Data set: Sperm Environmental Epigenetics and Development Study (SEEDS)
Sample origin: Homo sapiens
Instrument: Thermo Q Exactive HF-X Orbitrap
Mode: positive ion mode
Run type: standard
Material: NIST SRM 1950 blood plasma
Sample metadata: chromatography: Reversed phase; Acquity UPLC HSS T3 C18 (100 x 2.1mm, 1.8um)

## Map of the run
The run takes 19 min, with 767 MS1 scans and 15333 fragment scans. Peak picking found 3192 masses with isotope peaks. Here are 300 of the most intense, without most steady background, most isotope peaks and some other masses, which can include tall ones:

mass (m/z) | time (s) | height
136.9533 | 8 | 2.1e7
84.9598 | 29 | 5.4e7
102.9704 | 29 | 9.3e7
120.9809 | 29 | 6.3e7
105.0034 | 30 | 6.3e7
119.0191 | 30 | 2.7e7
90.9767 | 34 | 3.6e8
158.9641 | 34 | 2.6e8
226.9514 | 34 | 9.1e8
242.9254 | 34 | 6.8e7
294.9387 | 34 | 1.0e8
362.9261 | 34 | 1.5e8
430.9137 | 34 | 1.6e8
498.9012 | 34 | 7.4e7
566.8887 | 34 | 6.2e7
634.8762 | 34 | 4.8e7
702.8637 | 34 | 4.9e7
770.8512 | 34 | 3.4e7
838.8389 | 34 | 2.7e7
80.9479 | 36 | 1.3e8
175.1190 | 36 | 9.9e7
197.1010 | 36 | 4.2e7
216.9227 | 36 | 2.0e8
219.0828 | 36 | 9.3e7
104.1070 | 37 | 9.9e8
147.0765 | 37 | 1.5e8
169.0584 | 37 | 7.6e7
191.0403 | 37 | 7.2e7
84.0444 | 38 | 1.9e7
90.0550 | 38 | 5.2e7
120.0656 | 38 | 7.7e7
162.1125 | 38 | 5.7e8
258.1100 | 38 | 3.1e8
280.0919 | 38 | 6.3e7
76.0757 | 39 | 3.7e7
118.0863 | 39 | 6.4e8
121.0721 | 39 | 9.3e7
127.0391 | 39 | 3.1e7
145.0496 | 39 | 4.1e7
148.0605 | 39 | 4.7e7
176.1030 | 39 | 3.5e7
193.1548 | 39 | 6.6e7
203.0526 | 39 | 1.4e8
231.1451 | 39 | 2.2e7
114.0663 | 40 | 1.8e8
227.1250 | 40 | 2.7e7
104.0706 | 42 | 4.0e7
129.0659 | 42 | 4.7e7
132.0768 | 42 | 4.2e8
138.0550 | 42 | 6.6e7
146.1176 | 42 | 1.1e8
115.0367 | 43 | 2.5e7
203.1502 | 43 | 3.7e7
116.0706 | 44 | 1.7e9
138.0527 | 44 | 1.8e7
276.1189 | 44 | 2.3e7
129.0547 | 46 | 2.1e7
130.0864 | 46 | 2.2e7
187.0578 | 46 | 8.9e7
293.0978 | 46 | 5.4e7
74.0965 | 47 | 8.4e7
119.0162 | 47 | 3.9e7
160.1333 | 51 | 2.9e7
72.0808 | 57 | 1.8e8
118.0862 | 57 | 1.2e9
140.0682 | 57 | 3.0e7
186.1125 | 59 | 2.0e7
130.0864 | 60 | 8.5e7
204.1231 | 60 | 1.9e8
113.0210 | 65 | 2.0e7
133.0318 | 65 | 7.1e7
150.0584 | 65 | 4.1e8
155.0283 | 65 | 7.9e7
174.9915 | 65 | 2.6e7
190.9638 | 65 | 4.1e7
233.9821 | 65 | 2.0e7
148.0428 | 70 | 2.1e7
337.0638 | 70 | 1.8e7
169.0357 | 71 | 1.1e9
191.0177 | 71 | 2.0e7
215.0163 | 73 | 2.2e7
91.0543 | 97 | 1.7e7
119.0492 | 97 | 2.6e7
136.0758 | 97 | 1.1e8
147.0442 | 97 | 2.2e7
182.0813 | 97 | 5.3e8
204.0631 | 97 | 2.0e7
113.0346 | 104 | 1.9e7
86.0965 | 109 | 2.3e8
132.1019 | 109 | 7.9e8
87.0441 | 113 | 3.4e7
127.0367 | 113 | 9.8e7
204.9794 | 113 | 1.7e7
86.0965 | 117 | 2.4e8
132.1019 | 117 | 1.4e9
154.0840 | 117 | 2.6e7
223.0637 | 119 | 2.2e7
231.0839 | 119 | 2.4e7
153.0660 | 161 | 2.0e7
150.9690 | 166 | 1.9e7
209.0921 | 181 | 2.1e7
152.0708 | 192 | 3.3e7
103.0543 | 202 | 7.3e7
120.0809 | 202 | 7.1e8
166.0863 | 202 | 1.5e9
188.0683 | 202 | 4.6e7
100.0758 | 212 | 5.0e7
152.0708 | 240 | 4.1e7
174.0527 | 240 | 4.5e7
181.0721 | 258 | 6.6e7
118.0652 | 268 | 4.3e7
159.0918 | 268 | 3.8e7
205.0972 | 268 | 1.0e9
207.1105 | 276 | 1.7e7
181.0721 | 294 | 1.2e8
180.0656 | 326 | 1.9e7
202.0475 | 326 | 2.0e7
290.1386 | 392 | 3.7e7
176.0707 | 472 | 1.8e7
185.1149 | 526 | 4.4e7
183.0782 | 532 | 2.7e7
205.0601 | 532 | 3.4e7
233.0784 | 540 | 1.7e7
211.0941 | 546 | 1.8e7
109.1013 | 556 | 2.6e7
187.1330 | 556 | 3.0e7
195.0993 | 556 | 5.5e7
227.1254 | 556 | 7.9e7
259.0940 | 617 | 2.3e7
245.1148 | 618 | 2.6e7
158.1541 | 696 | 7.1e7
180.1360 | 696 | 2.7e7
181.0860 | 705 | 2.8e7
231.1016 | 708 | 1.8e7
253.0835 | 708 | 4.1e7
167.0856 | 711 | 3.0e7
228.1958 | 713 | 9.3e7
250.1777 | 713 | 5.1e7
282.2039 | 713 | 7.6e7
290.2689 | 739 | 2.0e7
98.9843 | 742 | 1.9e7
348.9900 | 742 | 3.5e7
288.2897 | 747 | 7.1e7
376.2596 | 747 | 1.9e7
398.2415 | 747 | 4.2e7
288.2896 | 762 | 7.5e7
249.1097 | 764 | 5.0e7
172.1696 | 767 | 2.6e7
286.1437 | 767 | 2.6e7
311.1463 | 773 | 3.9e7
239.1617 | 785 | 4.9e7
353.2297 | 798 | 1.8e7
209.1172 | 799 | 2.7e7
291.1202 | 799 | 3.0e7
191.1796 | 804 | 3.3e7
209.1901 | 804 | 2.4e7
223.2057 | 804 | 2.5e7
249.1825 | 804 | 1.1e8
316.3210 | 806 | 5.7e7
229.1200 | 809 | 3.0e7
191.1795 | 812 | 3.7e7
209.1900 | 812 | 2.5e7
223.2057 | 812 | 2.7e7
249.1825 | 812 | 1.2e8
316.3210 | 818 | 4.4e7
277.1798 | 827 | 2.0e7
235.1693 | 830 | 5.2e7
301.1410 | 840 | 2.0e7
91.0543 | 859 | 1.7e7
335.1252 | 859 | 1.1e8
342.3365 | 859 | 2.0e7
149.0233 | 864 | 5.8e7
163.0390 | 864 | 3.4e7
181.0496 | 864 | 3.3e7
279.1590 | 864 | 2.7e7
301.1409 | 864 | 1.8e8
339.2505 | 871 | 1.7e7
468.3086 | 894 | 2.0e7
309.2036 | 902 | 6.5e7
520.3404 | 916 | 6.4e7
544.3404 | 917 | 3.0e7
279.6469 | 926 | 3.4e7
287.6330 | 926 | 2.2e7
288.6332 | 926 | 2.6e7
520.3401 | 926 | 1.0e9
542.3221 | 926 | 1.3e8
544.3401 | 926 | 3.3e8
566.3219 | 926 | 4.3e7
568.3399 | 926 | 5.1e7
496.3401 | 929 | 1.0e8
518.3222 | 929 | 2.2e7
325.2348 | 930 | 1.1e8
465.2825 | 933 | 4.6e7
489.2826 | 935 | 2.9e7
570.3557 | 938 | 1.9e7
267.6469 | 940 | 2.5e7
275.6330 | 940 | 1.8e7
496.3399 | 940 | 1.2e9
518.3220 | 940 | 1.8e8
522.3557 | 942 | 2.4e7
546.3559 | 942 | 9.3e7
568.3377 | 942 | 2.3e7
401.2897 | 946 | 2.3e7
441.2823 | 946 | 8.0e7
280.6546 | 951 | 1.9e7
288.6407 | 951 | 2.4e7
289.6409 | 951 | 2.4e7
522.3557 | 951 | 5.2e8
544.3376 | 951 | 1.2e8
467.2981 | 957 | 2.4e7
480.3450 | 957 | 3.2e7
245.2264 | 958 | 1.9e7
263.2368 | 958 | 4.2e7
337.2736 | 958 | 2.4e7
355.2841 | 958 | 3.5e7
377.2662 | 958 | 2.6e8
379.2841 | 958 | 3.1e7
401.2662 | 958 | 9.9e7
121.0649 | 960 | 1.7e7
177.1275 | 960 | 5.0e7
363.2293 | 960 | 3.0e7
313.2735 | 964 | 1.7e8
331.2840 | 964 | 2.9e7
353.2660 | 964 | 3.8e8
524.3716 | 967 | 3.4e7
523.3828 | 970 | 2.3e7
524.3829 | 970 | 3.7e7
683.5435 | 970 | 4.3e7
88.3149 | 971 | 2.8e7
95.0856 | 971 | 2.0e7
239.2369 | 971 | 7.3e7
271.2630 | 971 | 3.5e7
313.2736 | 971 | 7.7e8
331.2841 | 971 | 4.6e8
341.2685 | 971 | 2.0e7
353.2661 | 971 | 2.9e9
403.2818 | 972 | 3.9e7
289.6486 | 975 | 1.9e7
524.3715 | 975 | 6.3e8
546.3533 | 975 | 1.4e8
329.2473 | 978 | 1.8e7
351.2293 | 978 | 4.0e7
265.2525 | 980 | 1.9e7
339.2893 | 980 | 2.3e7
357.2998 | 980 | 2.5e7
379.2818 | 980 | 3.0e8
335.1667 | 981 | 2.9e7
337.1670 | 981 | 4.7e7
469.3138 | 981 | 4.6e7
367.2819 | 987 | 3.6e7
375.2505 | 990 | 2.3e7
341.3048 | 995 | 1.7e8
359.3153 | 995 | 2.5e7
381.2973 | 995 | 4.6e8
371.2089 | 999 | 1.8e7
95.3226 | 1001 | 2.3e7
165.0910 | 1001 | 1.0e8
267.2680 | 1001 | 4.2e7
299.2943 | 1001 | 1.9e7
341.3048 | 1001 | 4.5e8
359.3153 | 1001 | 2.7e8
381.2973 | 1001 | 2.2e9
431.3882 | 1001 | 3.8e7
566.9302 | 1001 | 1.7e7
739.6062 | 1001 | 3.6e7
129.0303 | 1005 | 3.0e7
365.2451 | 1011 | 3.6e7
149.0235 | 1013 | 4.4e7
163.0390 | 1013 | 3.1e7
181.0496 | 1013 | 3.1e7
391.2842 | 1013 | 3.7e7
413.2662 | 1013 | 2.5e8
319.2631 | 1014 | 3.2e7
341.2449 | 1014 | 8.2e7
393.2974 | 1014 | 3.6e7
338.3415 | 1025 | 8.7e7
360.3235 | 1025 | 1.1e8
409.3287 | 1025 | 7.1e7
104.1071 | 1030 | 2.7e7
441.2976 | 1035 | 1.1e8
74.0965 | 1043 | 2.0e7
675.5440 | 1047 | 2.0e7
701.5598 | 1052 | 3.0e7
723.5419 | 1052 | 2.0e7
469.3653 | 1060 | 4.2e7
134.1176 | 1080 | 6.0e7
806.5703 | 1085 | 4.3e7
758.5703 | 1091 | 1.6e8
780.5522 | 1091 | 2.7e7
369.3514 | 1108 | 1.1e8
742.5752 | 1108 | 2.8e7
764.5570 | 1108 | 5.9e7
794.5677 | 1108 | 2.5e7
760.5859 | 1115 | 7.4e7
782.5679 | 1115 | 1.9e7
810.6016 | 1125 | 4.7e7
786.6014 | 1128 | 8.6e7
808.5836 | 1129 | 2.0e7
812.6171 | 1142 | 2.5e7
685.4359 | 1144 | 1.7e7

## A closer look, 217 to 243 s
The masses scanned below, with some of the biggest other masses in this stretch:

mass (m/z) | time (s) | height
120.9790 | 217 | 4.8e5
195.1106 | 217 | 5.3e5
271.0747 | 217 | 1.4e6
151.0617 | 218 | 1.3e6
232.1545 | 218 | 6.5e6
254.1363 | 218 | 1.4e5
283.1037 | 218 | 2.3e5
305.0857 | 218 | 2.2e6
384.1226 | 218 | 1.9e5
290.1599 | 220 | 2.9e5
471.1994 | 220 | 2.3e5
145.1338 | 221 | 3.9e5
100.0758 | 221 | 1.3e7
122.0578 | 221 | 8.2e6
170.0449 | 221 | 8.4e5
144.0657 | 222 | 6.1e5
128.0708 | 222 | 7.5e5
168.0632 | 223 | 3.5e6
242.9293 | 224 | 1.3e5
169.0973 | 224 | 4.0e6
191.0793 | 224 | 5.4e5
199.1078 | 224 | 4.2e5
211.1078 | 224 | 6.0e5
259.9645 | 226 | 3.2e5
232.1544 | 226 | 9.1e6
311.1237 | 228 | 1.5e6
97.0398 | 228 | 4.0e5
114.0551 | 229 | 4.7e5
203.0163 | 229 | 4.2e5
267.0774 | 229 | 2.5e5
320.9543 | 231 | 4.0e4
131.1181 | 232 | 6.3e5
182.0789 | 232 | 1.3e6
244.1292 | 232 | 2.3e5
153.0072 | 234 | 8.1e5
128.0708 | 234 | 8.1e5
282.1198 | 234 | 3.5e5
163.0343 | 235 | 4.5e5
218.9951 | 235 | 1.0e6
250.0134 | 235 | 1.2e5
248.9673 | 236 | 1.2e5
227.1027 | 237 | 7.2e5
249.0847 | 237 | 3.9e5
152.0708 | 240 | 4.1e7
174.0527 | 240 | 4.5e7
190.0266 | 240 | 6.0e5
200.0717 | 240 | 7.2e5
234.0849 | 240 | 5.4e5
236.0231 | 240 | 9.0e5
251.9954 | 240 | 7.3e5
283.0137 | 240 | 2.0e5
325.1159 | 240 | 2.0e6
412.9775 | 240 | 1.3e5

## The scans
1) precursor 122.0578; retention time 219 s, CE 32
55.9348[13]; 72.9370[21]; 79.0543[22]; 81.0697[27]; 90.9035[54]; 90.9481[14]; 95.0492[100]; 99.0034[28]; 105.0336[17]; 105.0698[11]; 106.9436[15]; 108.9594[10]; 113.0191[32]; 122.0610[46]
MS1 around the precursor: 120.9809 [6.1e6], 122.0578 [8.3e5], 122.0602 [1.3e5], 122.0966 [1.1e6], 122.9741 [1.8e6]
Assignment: Ion formula probably C7H8NO+. The spectrum may be mixed.

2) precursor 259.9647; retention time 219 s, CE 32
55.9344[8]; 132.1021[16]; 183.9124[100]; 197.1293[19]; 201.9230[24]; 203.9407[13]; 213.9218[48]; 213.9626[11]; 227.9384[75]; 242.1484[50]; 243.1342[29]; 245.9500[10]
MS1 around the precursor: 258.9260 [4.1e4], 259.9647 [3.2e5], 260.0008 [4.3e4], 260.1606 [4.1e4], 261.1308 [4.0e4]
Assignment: Reads as inorganic or metal-containing ion.

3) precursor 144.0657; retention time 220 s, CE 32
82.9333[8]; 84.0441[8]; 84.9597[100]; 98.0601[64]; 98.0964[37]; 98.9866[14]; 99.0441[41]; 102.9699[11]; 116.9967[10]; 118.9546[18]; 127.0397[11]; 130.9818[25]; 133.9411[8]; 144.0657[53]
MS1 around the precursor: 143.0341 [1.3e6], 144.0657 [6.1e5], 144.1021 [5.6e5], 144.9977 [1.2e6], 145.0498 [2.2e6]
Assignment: Ion formula probably C6H10NO3+. This ion alone may not settle the call. The spectrum may be mixed.

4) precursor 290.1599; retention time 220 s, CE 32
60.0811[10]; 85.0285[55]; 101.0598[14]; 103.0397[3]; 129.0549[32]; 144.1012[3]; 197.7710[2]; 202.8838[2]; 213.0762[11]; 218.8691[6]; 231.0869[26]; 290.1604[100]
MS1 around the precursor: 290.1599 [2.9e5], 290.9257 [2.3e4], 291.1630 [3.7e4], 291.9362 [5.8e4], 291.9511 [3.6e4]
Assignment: A weak lead: CAR 6:1;O2, C13H23NO6, [M+H]+.
Peak assignments: 60.0811 C3H10N+ | 85.0285 C4H5O2+ | 101.0598 C5H9O2+ | 103.0397 C4H7O3+ | 129.0549 C6H9O3+ | 144.1012 C7H14NO2+ | 213.0762 C10H13O5+ | 231.0869 C10H15O6+ loss of C3H9N | 290.1604 C13H24NO6+ precursor

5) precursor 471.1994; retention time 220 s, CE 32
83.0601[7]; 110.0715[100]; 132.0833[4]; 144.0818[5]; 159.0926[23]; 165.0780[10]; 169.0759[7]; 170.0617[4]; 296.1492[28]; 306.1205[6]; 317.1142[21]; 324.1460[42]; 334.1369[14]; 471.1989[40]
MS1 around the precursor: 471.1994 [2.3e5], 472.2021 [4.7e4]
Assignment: Likely NC(Cc1cnc[nH]1)C(=O)NC(Cc1c[nH]c2ccccc12)C(=O)NC(CCC(=O)O)C(=O)O or a close isomer (C22H26N6O6, [M+H]+). Likely class: Polypeptides.
Peak assignments: 83.0601 C4H7N2+ | 110.0715 C5H8N3+ | 144.0818 C10H10N+ | 159.0926 C10H11N2+ | 165.0780 C7H9N4O+ | 169.0759 C11H9N2+ | 296.1492 C15H22NO5+ | 306.1205 C13H16N5O4+ | 317.1142 C16H17N2O5+ | 324.1460 C17H18N5O2+ | 471.1989 C22H27N6O6+ precursor

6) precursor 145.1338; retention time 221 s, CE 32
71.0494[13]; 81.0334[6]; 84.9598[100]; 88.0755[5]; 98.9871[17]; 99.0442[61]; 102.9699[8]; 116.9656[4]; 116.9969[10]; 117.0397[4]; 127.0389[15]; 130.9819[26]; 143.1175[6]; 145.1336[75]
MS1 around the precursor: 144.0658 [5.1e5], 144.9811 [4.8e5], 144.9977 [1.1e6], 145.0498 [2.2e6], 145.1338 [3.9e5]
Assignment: Ion formula probably C7H17N2O+. Much of the strong signal is not assigned to this ion. The spectrum may be mixed.

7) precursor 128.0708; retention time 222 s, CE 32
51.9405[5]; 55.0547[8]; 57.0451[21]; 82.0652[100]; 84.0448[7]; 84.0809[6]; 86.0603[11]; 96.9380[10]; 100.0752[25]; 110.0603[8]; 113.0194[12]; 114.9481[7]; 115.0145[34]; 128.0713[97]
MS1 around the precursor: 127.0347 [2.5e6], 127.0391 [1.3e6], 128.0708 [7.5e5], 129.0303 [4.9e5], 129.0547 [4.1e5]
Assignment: Composition C6H10NO2+; not identified further.
Candidates, with the chance of each: 2,3,4,5-tetrahydropyridine-2-carboxylic acid, O=C(O)C1CCCC=N1 as [M+H]+: 0.12 | O=C(O)C1CCC(O)CN1 as [M+H-H2O]+: 0.06 | Allysine, NC(CCCC=O)C(=O)O as [M+H-H2O]+: 0.04 | something else: 0.78
Peak assignments: 55.0547 C4H7+ loss of C2H3NO2 | 82.0652 C5H8N+ loss of CH2O2 | 84.0448 C4H6NO+ loss of C2H4O | 84.0809 C5H10N+ loss of CO2 | 86.0603 C4H8NO+ loss of C2H2O | 100.0752 C5H10NO+ loss of CO | 110.0603 C6H8NO+ loss of H2O | 128.0713 C6H10NO2+ precursor

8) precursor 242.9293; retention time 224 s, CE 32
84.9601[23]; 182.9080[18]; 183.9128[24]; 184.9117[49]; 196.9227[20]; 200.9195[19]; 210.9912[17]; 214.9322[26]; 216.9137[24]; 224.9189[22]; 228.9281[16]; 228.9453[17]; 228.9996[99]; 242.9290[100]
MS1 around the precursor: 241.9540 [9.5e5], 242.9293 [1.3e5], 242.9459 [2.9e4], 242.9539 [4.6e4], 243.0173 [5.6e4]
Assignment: Reads as inorganic or metal-containing ion. The spectrum may be mixed.

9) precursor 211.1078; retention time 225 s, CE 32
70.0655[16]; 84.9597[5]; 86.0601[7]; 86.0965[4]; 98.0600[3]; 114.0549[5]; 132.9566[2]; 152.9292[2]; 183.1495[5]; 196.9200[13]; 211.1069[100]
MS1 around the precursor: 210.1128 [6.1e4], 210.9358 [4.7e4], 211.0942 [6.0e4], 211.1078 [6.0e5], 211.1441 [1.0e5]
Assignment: Composition C10H15N2O3+; not identified further.
Candidates for C10H14N2O3 [M+H]+, with the chance of each: Cyclic-Pro-hyp, O=C1C2CC(O)CN2C(=O)C2CCCN12: 0.43 | something else: 0.57
Peak assignments: 70.0655 C4H8N+ | 86.0601 C4H8NO+ | 86.0965 C5H12N+ | 98.0600 C5H8NO+ | 114.0549 C5H8NO2+ loss of C5H7NO | 211.1069 C10H15N2O3+ precursor

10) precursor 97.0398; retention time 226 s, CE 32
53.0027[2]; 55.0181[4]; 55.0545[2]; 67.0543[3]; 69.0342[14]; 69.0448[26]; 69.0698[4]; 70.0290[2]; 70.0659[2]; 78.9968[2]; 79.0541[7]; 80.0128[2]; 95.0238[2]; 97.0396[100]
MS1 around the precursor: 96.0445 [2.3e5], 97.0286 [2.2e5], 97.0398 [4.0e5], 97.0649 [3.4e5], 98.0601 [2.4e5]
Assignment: Ion C4H5N2O+, likely [M+H]+ of C4H4N2O; structure open.
Candidates for C4H4N2O [M+H]+, with the chance of each: 1H-imidazole-5-carbaldehyde, O=Cc1cnc[nH]1: 0.46 | something else: 0.54
Peak assignments: 53.0027 C3HO+ loss of CH4N2 | 55.0181 C3H3O+ loss of CH2N2 | 69.0448 C3H5N2+ loss of CO | 70.0290 C3H4NO+ loss of HCN | 80.0128 C4H2NO+ loss of NH3 | 97.0396 C4H5N2O+ precursor

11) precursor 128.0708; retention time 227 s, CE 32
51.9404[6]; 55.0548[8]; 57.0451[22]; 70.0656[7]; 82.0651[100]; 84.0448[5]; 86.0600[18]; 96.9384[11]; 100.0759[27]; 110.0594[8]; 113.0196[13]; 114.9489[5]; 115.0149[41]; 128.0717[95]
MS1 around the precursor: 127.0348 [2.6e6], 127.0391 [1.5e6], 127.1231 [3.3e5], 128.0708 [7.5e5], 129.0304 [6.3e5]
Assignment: Composition C6H10NO2+; not identified further.
Candidates, with the chance of each: 2,3,4,5-tetrahydropyridine-2-carboxylic acid, O=C(O)C1CCCC=N1 as [M+H]+: 0.12 | O=C(O)C1CCC(O)CN1 as [M+H-H2O]+: 0.06 | Allysine, NC(CCCC=O)C(=O)O as [M+H-H2O]+: 0.04 | something else: 0.78
Peak assignments: 55.0548 C4H7+ loss of C2H3NO2 | 70.0656 C4H8N+ loss of C2H2O2 | 82.0651 C5H8N+ loss of CH2O2 | 84.0448 C4H6NO+ loss of C2H4O | 86.0600 C4H8NO+ loss of C2H2O | 100.0759 C5H10NO+ loss of CO | 110.0594 C6H8NO+ loss of H2O | 128.0717 C6H10NO2+ precursor

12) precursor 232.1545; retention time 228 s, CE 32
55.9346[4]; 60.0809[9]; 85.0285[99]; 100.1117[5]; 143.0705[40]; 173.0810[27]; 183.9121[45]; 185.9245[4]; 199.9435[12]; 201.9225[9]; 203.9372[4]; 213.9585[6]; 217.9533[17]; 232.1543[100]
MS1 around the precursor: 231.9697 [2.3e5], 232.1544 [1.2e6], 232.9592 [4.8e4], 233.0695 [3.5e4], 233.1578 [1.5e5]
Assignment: Fragments are those of a acylcarnitine. Mass fits CAR 4:0, C11H21NO4, as [M+H]+.
Peak assignments: 60.0809 C3H10N+ | 85.0285 C4H5O2+ | 100.1117 C6H14N+ | 143.0705 C7H11O3+ loss of C4H11NO | 173.0810 C8H13O4+ loss of C3H9N | 232.1543 C11H22NO4+ precursor

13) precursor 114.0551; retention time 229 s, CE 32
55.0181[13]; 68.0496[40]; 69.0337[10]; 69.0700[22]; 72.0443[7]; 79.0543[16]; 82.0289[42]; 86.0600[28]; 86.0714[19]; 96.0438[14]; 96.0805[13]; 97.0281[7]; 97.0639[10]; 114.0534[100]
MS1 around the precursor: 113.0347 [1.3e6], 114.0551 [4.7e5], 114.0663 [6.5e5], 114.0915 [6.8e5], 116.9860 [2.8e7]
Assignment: Composition C5H8NO2+; not identified further. May be an in-source fragment.
Peak assignments: 55.0181 C3H3O+ loss of C2H5NO | 68.0496 C4H6N+ loss of CH2O2 | 69.0337 C4H5O+ loss of CH3NO | 72.0443 C3H6NO+ loss of C2H2O | 82.0289 C4H4NO+ loss of CH4O | 86.0600 C4H8NO+ loss of CO | 96.0438 C5H6NO+ loss of H2O | 97.0281 C5H5O2+ loss of NH3

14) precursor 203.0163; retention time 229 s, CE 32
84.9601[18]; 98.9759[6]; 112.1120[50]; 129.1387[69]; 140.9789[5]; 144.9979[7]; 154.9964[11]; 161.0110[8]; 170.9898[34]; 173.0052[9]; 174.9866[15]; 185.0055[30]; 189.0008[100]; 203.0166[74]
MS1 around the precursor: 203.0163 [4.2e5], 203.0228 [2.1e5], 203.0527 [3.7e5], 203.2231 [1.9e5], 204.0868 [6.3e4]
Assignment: Composition C5H8NaO7+; not identified further.
Peak assignments: 140.9789 C3H2NaO5+ loss of C2H6O2 | 170.9898 C4H4NaO6+ loss of CH4O | 173.0052 C4H6NaO6+ loss of CH2O | 185.0055 C5H6NaO6+ loss of H2O | 189.0008 C4H6NaO7+ loss of CH2 | 203.0166 C5H8NaO7+ precursor

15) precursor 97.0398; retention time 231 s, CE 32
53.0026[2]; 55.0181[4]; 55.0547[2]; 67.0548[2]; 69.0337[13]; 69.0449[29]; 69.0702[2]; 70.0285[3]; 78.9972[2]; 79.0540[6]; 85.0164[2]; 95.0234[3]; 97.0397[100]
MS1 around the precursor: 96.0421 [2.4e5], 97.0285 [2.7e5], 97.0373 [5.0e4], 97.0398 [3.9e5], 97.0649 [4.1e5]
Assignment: Ion C4H5N2O+, likely [M+H]+ of C4H4N2O; structure open.
Candidates for C4H4N2O [M+H]+, with the chance of each: 1H-imidazole-5-carbaldehyde, O=Cc1cnc[nH]1: 0.46 | something else: 0.54
Peak assignments: 53.0026 C3HO+ loss of CH4N2 | 55.0181 C3H3O+ loss of CH2N2 | 69.0449 C3H5N2+ loss of CO | 70.0285 C3H4NO+ loss of HCN | 97.0397 C4H5N2O+ precursor

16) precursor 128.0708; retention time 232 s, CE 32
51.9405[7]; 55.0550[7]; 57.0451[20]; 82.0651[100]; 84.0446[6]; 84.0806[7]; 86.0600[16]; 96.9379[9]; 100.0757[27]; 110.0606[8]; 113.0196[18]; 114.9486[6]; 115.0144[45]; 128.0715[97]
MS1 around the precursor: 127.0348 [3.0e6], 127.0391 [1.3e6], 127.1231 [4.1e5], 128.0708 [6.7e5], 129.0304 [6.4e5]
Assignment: Composition C6H10NO2+; not identified further.
Candidates, with the chance of each: 2,3,4,5-tetrahydropyridine-2-carboxylic acid, O=C(O)C1CCCC=N1 as [M+H]+: 0.12 | O=C(O)C1CCC(O)CN1 as [M+H-H2O]+: 0.06 | Allysine, NC(CCCC=O)C(=O)O as [M+H-H2O]+: 0.04 | something else: 0.78
Peak assignments: 55.0550 C4H7+ loss of C2H3NO2 | 82.0651 C5H8N+ loss of CH2O2 | 84.0446 C4H6NO+ loss of C2H4O | 84.0806 C5H10N+ loss of CO2 | 86.0600 C4H8NO+ loss of C2H2O | 100.0757 C5H10NO+ loss of CO | 110.0606 C6H8NO+ loss of H2O | 128.0715 C6H10NO2+ precursor

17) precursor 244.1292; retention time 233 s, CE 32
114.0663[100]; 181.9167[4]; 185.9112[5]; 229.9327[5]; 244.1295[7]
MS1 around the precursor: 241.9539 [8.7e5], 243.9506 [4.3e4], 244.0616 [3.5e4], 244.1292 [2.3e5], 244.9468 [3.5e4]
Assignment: Composition C10H18N3O4+; not identified further. This ion alone may not settle the call.
Peak assignments: 114.0663 C4H8N3O+ | 244.1295 C10H18N3O4+ precursor

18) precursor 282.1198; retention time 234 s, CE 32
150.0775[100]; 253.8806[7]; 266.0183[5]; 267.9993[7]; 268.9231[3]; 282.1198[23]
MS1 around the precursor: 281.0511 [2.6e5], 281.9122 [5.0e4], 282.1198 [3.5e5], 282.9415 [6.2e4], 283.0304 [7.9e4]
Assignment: Composition C11H16N5O4+; not identified further.
Peak assignments: 150.0775 C6H8N5+ | 282.1198 C11H16N5O4+ precursor

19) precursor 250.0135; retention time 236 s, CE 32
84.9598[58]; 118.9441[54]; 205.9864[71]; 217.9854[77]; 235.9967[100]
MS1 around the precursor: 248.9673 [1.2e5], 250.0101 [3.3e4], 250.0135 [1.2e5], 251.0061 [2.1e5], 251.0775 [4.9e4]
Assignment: Reads as inorganic or metal-containing ion.

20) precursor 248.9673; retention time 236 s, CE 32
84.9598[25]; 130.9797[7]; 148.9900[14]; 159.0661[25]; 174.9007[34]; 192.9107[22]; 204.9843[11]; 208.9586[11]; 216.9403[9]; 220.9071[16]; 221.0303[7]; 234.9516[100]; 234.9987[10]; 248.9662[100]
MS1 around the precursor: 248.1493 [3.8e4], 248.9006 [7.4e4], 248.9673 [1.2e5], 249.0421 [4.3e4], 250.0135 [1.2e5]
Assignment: Reads as inorganic or metal-containing ion. The spectrum may be mixed.

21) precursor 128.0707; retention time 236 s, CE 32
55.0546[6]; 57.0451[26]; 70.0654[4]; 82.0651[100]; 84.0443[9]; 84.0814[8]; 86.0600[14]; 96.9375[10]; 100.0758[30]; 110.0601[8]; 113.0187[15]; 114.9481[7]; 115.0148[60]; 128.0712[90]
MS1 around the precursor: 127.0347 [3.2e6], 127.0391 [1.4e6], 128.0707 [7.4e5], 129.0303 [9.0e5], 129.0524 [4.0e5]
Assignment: Composition C6H10NO2+; not identified further. Likely class: Carboxylic acids and derivatives.
Candidates, with the chance of each: 2,3,4,5-tetrahydropyridine-2-carboxylic acid, O=C(O)C1CCCC=N1 as [M+H]+: 0.12 | O=C(O)C1CCC(O)CN1 as [M+H-H2O]+: 0.06 | Allysine, NC(CCCC=O)C(=O)O as [M+H-H2O]+: 0.04 | something else: 0.78
Peak assignments: 55.0546 C4H7+ loss of C2H3NO2 | 70.0654 C4H8N+ loss of C2H2O2 | 82.0651 C5H8N+ loss of CH2O2 | 84.0443 C4H6NO+ loss of C2H4O | 84.0814 C5H10N+ loss of CO2 | 86.0600 C4H8NO+ loss of C2H2O | 100.0758 C5H10NO+ loss of CO | 110.0601 C6H8NO+ loss of H2O | 128.0712 C6H10NO2+ precursor

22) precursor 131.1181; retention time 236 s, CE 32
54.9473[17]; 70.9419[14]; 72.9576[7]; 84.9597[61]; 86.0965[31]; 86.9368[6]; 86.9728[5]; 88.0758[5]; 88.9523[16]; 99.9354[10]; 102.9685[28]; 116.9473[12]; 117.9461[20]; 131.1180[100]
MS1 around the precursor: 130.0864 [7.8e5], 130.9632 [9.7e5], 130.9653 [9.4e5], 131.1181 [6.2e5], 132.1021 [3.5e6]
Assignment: Reads as inorganic or metal-containing ion. The spectrum may be mixed.

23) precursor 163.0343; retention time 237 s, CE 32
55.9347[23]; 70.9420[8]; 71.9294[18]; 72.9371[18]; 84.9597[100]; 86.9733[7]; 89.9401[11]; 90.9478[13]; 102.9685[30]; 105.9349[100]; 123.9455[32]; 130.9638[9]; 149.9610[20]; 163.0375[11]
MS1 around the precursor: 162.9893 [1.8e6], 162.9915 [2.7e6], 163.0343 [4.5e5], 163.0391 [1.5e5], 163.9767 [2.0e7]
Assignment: Reads as inorganic or metal-containing ion. The spectrum may be mixed.

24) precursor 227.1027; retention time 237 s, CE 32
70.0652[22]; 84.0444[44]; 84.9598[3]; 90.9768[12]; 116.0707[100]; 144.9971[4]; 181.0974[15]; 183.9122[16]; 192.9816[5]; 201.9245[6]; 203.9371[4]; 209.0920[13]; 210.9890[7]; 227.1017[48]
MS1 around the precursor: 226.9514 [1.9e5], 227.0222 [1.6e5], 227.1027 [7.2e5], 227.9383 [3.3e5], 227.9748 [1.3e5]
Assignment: Ion C10H15N2O4+, likely [M+H]+ of C10H14N2O4; structure open. This scan alone may not settle the call.
Peak assignments: 70.0652 C4H8N+ | 84.0444 C4H6NO+ | 116.0707 C5H10NO2+ | 181.0974 C9H13N2O2+ loss of CH2O2 | 209.0920 C10H13N2O3+ loss of H2O | 227.1017 C10H15N2O4+ precursor

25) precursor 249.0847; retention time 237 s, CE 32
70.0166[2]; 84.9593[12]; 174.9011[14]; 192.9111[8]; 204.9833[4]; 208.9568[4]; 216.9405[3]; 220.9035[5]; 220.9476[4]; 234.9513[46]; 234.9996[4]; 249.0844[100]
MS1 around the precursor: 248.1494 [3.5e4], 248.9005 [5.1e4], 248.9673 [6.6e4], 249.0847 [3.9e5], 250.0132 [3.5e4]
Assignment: Elutes with scan 24, and the two masses fit one molecule, C10H14N2O4, as [M+H]+ there and [M+Na]+ here. The ion is then C10H14N2NaO4+.

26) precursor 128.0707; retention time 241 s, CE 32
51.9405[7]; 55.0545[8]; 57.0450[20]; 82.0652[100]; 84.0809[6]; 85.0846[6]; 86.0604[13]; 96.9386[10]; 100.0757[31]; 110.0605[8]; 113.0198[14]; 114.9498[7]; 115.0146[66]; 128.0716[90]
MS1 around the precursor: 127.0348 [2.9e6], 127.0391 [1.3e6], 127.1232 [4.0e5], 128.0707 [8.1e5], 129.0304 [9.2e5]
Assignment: Composition C6H10NO2+; not identified further.
Candidates, with the chance of each: 2,3,4,5-tetrahydropyridine-2-carboxylic acid, O=C(O)C1CCCC=N1 as [M+H]+: 0.12 | O=C(O)C1CCC(O)CN1 as [M+H-H2O]+: 0.06 | Allysine, NC(CCCC=O)C(=O)O as [M+H-H2O]+: 0.04 | something else: 0.78
Peak assignments: 55.0545 C4H7+ loss of C2H3NO2 | 82.0652 C5H8N+ loss of CH2O2 | 84.0809 C5H10N+ loss of CO2 | 86.0604 C4H8NO+ loss of C2H2O | 100.0757 C5H10NO+ loss of CO | 110.0605 C6H8NO+ loss of H2O | 128.0716 C6H10NO2+ precursor

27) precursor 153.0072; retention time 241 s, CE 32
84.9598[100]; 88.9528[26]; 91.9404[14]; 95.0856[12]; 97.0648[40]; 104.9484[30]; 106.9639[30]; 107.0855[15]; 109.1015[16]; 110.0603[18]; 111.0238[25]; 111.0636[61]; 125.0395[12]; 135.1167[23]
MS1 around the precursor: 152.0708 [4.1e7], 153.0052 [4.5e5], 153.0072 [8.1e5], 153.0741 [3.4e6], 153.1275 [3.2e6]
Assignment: Formula: undetermined. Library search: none. The spectrum may be mixed.

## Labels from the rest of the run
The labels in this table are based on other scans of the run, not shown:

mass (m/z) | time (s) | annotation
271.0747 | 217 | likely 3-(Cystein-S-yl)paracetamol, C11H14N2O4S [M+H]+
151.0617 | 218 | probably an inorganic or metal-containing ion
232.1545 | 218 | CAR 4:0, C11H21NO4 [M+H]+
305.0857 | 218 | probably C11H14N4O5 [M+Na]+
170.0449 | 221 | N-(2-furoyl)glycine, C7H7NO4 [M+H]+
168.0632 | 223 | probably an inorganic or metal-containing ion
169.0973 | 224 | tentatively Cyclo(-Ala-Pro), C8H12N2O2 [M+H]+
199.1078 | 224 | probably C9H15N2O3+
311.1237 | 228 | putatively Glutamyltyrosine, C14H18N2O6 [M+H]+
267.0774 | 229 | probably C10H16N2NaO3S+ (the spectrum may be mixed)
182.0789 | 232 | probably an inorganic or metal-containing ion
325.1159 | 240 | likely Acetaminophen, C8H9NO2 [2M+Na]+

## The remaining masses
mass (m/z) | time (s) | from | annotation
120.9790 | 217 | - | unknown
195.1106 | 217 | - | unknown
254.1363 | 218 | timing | probably [M+Na]+ of the molecule that gives 232.1545 (CAR 4:0)
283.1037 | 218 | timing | probably [M+H]+ of the molecule that gives 305.0857 (C11H14N4O5)
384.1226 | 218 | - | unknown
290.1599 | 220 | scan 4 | tentatively CAR 6:1;O2, C13H23NO6 [M+H]+
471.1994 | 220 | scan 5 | likely NC(Cc1cnc[nH]1)C(=O)NC(Cc1c[nH]c2ccccc12)C(=O)NC(CCC(=O)O)C(=O)O or an isomer, C22H26N6O6 [M+H]+
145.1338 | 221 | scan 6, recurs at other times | tentatively C7H17N2O+ (the spectrum may be mixed) (perhaps background, or a peak's tail)
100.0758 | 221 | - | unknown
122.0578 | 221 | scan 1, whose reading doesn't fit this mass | unknown
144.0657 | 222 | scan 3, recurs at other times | tentatively C6H10NO3+ (the spectrum may be mixed) (perhaps background, or a peak's tail)
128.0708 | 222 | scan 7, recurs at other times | C6H10NO2+ (perhaps background, or a peak's tail)
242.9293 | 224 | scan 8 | probably an inorganic or metal-containing ion
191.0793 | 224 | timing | probably [M+Na]+ of the molecule that gives 169.0973 (tentatively Cyclo(-Ala-Pro))
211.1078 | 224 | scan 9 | C10H15N2O3+
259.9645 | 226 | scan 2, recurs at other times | probably an inorganic or metal-containing ion (perhaps background, or a peak's tail)
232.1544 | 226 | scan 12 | CAR 4:0, C11H21NO4 [M+H]+
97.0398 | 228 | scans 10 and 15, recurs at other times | probably C4H4N2O [M+H]+ (perhaps background, or a peak's tail)
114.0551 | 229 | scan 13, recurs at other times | C5H8NO2+ (perhaps background, or a peak's tail)
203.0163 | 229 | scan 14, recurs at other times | C5H8NaO7+ (perhaps background, or a peak's tail)
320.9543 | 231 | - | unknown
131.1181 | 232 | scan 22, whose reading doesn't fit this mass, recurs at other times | unknown (perhaps background, or a peak's tail)
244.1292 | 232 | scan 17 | probably C10H18N3O4+
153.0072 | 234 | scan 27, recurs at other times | unknown (perhaps background, or a peak's tail)
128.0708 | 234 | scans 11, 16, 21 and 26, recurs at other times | C6H10NO2+ (perhaps background, or a peak's tail)
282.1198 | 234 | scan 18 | C11H16N5O4+
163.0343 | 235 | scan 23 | probably an inorganic or metal-containing ion
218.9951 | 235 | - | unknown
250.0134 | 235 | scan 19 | probably an inorganic or metal-containing ion
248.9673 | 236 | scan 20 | probably an inorganic or metal-containing ion
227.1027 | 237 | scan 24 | probably C10H14N2O4 [M+H]+
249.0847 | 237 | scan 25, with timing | probably [M+Na]+ of the molecule that gives 227.1027 (C10H14N2O4)
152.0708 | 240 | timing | probably [M+H]+ of the molecule that gives 325.1159 (likely Acetaminophen)
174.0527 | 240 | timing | probably [M+Na]+ of the molecule that gives 325.1159 (likely Acetaminophen)
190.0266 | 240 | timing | probably [M+K]+ of the molecule that gives 325.1159 (likely Acetaminophen)
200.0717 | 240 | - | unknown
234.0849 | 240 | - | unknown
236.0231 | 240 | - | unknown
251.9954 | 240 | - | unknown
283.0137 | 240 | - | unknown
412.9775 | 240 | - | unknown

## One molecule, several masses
- At 218 s, 2 masses probably come from one molecule, CAR 4:0 (C11H21NO4): 232.1545 [M+H]+ and 254.1363 [M+Na]+.
- At 218 s, 2 masses probably come from one molecule, C11H14N4O5: 305.0857 [M+Na]+ and 283.1037 [M+H]+.
- At 224 s, 2 masses probably come from one molecule, tentatively Cyclo(-Ala-Pro) (C8H12N2O2): 169.0973 [M+H]+ and 191.0793 [M+Na]+.
- At 237 s, 2 masses probably come from one molecule, C10H14N2O4: 227.1027 [M+H]+ and 249.0847 [M+Na]+.
- At 240 s, 4 masses probably come from one molecule, likely Acetaminophen (C8H9NO2): 325.1159 [2M+Na]+, 152.0708 [M+H]+, 174.0527 [M+Na]+ and 190.0266 [M+K]+.